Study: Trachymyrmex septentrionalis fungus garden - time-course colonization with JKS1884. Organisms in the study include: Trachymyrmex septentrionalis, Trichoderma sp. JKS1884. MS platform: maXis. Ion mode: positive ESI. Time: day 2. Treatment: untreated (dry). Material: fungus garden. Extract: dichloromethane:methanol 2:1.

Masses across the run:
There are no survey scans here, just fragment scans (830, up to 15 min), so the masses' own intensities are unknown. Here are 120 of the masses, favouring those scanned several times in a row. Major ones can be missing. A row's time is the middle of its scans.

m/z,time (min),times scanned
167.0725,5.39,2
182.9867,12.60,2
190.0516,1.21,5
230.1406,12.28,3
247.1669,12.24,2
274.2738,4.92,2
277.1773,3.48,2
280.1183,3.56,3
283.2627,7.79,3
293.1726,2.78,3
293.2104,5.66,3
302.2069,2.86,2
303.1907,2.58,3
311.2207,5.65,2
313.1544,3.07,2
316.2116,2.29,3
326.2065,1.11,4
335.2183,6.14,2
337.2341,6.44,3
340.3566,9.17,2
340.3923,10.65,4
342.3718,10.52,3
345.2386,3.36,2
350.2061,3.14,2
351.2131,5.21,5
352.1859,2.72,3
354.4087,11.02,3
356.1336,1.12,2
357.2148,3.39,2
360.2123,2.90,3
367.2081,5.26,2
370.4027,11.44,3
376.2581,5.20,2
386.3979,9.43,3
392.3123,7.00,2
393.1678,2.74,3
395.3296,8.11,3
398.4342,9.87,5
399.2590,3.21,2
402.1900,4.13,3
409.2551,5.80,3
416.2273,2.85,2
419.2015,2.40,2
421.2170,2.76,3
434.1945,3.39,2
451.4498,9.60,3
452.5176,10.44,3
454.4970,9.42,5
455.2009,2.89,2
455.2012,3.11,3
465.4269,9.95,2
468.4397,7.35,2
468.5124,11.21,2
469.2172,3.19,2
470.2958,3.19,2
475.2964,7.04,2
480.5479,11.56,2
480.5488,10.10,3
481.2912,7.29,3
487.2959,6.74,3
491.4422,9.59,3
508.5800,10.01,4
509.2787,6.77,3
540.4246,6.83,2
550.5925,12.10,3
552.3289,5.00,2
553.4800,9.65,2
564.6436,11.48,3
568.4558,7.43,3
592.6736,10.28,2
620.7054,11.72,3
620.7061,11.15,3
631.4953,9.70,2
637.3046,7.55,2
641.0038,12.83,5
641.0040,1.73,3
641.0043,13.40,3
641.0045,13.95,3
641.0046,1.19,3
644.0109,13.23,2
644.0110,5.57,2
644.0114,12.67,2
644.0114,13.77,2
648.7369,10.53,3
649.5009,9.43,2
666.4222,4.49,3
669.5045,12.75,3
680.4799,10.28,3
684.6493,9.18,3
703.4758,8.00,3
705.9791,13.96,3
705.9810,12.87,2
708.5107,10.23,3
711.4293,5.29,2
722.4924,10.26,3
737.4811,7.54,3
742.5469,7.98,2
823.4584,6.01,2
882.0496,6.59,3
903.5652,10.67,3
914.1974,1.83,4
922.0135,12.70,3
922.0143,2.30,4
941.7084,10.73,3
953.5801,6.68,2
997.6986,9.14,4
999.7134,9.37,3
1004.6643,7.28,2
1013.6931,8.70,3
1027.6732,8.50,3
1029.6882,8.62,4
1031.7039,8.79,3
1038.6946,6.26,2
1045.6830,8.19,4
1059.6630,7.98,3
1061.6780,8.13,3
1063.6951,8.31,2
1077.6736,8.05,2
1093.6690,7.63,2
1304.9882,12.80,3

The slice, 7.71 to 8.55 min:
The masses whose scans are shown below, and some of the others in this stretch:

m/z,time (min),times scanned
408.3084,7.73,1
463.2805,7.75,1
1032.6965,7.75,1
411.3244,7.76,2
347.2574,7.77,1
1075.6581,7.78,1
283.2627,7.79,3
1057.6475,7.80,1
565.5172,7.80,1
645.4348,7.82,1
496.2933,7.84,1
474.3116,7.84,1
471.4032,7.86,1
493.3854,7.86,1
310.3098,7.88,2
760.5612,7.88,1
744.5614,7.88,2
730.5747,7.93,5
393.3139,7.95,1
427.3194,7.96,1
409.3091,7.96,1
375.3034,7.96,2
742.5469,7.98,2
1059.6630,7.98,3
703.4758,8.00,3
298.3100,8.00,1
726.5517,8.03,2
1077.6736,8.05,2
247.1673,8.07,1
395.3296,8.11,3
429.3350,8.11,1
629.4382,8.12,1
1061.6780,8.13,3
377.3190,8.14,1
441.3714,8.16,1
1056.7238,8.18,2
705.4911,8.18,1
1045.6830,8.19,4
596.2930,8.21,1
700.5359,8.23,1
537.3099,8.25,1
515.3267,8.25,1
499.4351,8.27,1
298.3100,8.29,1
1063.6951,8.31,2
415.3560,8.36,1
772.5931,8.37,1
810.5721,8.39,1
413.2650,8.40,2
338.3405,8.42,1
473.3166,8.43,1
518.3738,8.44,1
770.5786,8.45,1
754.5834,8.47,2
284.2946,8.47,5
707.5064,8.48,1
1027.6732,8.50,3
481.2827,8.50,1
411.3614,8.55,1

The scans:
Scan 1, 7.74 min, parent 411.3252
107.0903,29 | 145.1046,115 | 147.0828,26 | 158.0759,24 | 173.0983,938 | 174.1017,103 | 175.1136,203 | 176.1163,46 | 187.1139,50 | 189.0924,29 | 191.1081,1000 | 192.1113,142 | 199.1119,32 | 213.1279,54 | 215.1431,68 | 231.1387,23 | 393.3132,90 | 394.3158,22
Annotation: The ion is C28H43O2+. This scan alone may not settle the call. Some main peaks are unassigned, so the spectrum may be mixed.

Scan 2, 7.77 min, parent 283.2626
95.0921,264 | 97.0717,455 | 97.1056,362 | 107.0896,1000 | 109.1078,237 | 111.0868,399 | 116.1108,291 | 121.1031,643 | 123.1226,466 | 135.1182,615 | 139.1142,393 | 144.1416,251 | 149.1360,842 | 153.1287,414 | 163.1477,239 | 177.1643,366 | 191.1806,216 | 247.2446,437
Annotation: The ion is C18H35O2+. Some main peaks are unassigned, so the spectrum may be mixed.

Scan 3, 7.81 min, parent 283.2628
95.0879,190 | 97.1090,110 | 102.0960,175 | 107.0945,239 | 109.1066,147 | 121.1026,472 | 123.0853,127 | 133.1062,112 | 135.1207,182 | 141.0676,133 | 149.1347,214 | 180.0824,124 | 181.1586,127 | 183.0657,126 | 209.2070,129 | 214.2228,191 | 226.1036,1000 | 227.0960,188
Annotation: Ion formula probably C18H35O2+. Some main peaks are unassigned, so the spectrum may be mixed.

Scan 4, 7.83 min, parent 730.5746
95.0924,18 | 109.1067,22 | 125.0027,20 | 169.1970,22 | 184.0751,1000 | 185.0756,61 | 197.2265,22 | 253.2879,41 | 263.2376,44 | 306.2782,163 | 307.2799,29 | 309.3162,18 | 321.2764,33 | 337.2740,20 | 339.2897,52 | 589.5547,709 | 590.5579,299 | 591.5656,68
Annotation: The ion is C41H81NO7P+. Estimated probability 0.99.
Annotated peaks: 589.5547 = C39H73O3+ | 339.2897 = C21H39O3+ | 263.2376 = C18H31O+ | 184.0751 = C5H15NO4P+

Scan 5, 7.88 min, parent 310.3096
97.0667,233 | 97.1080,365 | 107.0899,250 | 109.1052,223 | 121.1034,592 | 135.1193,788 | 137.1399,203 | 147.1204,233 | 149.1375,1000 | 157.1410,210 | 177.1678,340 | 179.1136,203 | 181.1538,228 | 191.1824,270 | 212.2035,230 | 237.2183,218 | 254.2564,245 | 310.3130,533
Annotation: The ion is C20H40NO+. This scan alone may not settle the call. Some main peaks are unassigned, so the spectrum may be mixed.

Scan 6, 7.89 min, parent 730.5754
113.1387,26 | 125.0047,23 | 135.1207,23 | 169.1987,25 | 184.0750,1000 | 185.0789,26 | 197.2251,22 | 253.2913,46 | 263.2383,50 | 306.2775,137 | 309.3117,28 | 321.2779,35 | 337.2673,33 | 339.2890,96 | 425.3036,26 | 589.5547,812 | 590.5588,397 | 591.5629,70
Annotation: The ion is C41H81NO7P+. Estimated probability 0.99. Likely class: Glycerophospholipids.
Annotated peaks: 589.5547 = C39H73O3+ | 339.2890 = C21H39O3+ | 263.2383 = C18H31O+ | 253.2913 = C18H37+ | 184.0750 = C5H15NO4P+

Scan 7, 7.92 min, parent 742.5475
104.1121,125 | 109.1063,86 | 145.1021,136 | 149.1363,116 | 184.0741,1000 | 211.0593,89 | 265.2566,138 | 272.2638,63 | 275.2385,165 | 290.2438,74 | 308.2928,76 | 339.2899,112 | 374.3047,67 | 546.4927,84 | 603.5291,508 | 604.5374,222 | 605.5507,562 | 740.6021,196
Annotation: Small ions: 145.1021 C11H13+. No formula scored well. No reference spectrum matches.

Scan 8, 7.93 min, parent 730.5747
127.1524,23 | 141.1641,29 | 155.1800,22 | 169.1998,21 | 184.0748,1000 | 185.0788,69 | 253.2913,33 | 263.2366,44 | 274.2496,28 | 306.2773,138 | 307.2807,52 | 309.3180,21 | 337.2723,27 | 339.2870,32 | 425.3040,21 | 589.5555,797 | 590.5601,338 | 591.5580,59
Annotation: The ion is C41H81NO7P+. Estimated probability 0.99.
Annotated peaks: 589.5555 = C39H73O3+ | 263.2366 = C18H31O+ | 184.0748 = C5H15NO4P+

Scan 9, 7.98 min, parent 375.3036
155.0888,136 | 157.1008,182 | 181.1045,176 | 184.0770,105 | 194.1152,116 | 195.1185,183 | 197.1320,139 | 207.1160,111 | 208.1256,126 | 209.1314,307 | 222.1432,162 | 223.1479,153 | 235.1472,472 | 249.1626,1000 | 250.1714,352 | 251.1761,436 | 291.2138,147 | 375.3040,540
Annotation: Ion formula probably C28H39+. Another ion of the same compound would help confirm this.

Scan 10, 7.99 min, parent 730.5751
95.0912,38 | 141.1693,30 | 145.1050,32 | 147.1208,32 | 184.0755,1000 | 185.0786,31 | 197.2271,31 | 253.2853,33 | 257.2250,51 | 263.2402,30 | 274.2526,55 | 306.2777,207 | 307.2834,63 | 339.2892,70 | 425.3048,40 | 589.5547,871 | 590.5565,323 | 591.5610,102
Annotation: The ion is C41H81NO7P+. Estimated probability 0.99. Likely class: Glycerophospholipids.
Annotated peaks: 589.5547 = C39H73O3+ | 339.2892 = C21H39O3+ | 274.2526 = C19H32N+

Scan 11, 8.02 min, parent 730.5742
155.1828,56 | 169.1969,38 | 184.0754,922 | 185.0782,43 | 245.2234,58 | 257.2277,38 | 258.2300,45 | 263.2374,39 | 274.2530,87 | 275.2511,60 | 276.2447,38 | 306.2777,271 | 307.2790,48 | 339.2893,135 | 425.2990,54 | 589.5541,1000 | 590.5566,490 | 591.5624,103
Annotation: The ion is C41H81NO7P+. Estimated probability 0.99.
Annotated peaks: 339.2893 = C21H39O3+ | 274.2530 = C19H32N+ | 184.0754 = C5H15NO4P+

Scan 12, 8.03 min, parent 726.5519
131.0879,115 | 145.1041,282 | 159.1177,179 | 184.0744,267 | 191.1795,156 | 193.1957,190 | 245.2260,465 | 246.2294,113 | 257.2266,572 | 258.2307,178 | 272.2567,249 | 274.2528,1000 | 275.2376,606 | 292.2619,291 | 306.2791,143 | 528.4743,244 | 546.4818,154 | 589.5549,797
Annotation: Probably HexCer 35:3;O3, C41H75NO9, as [M+H]+. Estimated probability 0.79.
Annotated peaks: 589.5549 = C39H73O3+ | 546.4818 = C39H62O+• | 306.2791 = C20H36NO+ | 275.2376 = C19H31O+ | 274.2528 = C19H32N+ | 257.2266 = C19H29+ | 245.2260 = C18H29+ | 193.1957 = C14H25+ | 191.1795 = C14H23+ | 159.1177 = C12H15+

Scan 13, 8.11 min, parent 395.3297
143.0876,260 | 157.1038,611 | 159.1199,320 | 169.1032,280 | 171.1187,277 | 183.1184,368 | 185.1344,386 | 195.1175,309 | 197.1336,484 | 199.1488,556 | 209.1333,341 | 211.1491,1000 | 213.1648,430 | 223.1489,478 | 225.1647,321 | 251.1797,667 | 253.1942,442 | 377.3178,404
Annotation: The ion is C28H43O+. Estimated probability 1.00.
Annotated peaks: 251.1797 = C19H23+ | 225.1647 = C17H21+ | 223.1489 = C17H19+ | 213.1648 = C16H21+ | 211.1491 = C16H19+ | 209.1333 = C16H17+ | 199.1488 = C15H19+ | 197.1336 = C15H17+ | 195.1175 = C15H15+ | 185.1344 = C14H17+ | 183.1184 = C14H15+ | 171.1187 = C13H15+ | 169.1032 = C13H13+
Candidates, with the chance of each: Cerevisterol, CC(C)C(C)C=CC(C)C1CCC2C3=CC(O)C4(O)CC(O)CCC4(C)C3CCC21C as [M+H-2H2O]+: 21% | ergosta-5,7,22,24(28)-tetraen-3beta-ol, C=C(C=CC(C)C1CCC2C3=CC=C4CC(O)CCC4(C)C3CCC21C)C(C)C as [M+H]+: 14% | 2beta,3beta,12alpha-trihydroxyergosta-7,22-diene, CC(C)C(C)C=CC(C)C1CCC2C3=CCC4CC(O)C(O)CC4(C)C3CC(O)C21C as [M+H-2H2O]+: 6% | none of these: 59%

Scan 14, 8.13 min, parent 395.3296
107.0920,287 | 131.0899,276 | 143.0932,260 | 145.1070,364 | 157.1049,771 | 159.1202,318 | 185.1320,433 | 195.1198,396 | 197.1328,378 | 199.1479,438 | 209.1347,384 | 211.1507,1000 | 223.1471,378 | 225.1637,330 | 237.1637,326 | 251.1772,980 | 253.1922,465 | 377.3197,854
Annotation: Ion formula probably C28H43O+. Another ion of the same compound would help confirm this.

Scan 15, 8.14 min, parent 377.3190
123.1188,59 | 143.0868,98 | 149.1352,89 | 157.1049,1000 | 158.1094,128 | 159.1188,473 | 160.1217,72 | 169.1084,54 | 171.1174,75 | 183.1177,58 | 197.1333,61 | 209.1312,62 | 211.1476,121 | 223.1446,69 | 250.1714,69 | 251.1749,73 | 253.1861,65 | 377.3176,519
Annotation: Small ions: 171.1174 C13H15+, 143.0868 C11H11+. No formula scored well. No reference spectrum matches.

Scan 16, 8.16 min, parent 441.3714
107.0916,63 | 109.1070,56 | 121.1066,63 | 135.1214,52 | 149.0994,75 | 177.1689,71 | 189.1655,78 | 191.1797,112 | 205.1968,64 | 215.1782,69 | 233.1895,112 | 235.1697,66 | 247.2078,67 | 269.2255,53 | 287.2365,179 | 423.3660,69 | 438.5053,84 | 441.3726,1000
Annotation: The ion is C30H49O2+.

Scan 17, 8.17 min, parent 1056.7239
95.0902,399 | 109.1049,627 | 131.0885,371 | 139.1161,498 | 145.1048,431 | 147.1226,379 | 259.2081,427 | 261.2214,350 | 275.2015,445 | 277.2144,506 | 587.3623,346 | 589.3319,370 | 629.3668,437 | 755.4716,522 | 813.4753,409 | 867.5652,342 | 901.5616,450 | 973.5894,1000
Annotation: No formula scored well. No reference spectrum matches.

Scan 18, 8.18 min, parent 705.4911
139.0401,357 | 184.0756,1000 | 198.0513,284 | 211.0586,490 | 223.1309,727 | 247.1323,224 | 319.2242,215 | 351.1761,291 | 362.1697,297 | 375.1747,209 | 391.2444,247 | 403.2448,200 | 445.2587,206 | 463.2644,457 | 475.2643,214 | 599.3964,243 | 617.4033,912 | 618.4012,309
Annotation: Small ions: 139.0401 C7H7O3+. No formula scored well. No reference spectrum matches.

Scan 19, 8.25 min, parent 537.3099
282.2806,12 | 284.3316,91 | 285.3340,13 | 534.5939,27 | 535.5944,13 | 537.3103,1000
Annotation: Ion formula probably C31H47NaO4P+. Another ion of the same compound would help confirm this.

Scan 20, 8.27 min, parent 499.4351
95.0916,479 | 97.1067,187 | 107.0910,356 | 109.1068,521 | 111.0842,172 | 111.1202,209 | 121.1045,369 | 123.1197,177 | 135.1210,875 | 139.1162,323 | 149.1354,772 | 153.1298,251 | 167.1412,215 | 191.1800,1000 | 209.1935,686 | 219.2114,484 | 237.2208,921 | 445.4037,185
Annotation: No formula scored well. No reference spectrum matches.

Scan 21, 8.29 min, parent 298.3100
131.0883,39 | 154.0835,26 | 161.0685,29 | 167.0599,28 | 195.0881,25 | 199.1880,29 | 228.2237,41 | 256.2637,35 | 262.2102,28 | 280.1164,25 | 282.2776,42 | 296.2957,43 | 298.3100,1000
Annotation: The ion is C19H40NO+.

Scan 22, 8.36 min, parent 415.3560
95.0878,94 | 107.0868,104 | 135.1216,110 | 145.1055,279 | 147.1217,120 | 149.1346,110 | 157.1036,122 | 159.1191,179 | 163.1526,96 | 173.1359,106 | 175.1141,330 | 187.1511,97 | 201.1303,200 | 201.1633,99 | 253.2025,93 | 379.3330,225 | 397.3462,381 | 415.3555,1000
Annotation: Small ions: 107.0868 C8H11+. No formula scored well. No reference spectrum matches.

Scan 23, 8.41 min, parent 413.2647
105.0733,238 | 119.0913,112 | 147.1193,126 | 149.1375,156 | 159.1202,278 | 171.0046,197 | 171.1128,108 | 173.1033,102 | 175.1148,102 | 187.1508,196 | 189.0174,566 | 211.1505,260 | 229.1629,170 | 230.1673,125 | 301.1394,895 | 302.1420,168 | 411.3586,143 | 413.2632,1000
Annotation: Small ions: 173.1033 C6H13N4O2+. No formula scored well. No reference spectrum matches.

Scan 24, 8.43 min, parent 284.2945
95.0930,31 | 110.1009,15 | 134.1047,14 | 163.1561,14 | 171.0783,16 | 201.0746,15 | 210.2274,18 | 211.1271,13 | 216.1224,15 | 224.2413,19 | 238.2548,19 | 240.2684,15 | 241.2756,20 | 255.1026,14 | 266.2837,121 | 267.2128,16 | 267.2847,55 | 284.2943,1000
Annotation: C18H38NO+; most likely C18H37NO as [M+H]+. No structure assigned.

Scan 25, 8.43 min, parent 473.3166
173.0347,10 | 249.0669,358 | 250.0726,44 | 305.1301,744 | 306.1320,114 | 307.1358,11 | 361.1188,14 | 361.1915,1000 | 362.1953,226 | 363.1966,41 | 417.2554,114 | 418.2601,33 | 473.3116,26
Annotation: Neutral losses: C4H8 to 417.2554. Formula candidates: C31H41N2O2+ 0.11. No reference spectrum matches.

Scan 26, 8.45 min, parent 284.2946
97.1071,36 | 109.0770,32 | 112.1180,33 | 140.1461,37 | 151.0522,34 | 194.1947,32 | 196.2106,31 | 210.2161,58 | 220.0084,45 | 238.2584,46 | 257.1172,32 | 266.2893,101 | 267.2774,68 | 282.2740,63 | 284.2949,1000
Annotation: The ion is C18H38NO+.

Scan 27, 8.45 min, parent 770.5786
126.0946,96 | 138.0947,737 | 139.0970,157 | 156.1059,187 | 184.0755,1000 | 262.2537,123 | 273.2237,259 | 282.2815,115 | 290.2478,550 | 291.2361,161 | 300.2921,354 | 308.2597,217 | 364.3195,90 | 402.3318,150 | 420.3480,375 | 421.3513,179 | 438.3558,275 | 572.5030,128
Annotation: No formula scored well. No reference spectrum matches.

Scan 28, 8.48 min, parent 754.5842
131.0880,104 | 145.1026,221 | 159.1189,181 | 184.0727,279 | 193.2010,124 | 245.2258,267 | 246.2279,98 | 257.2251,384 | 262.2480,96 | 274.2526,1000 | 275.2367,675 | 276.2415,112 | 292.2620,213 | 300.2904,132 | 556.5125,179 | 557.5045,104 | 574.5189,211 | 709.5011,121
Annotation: Probably HexCer 37:3;O3, C43H79NO9, as [M+H]+. This scan alone may not settle the call. Estimated probability 0.76.
Annotated peaks: 556.5125 = C37H66NO2+ | 300.2904 = C18H38NO2+ | 275.2367 = C19H31O+ | 274.2526 = C19H32N+ | 145.1026 = C11H13+

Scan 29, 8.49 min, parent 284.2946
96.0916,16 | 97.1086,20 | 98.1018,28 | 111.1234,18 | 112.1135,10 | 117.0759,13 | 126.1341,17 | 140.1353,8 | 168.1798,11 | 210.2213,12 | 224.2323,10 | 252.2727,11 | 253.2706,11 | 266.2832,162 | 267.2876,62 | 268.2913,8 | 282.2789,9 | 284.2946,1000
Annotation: The ion is C18H38NO+.

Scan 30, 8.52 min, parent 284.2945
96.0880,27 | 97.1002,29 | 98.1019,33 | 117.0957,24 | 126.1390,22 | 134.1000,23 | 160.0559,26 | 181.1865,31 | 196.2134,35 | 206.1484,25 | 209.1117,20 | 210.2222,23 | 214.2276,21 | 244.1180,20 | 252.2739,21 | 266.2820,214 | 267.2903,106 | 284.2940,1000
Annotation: C18H38NO+; most likely C18H37NO as [M+H]+. No structure assigned.

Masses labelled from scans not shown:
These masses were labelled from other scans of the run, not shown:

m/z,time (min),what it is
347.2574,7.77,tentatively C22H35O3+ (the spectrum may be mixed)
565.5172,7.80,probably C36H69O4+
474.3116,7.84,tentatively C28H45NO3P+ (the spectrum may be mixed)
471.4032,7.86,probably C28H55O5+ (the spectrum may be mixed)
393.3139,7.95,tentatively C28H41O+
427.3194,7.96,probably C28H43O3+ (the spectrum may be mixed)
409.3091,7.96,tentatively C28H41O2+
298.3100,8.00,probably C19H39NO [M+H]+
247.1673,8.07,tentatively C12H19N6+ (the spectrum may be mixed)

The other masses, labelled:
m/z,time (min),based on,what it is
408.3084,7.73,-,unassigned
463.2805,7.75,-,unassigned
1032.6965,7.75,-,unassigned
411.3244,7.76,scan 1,probably C28H43O2+ (the spectrum may be mixed)
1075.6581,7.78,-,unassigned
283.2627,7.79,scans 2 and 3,probably C18H35O2+ (the spectrum may be mixed)
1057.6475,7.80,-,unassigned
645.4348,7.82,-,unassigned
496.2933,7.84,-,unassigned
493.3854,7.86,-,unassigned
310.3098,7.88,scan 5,probably C20H40NO+ (the spectrum may be mixed)
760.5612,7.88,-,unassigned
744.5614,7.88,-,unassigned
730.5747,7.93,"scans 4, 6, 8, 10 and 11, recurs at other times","C41H81NO7P+ (perhaps background, or a peak's tail)"
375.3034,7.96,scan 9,tentatively C28H39+
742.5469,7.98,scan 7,unassigned
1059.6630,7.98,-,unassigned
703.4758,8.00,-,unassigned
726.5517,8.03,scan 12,"likely HexCer 35:3;O3, C41H75NO9 [M+H]+"
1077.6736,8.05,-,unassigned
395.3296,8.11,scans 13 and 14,C28H43O+
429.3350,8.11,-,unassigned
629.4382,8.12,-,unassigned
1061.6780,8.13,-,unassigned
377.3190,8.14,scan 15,unassigned
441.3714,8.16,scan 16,probably C30H49O2+
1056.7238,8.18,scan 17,unassigned
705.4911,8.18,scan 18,unassigned
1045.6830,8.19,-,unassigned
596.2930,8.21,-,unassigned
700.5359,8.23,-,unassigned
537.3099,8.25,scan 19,tentatively C31H47NaO4P+
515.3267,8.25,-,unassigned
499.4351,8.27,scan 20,unassigned
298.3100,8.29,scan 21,probably C19H40NO+
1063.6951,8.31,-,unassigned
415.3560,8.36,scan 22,unassigned
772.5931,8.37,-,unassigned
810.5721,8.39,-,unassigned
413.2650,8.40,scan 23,unassigned
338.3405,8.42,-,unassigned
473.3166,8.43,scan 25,unassigned
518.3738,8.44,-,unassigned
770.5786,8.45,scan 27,unassigned
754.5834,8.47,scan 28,"likely HexCer 37:3;O3, C43H79NO9 [M+H]+"
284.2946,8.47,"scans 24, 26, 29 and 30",probably C18H37NO [M+H]+
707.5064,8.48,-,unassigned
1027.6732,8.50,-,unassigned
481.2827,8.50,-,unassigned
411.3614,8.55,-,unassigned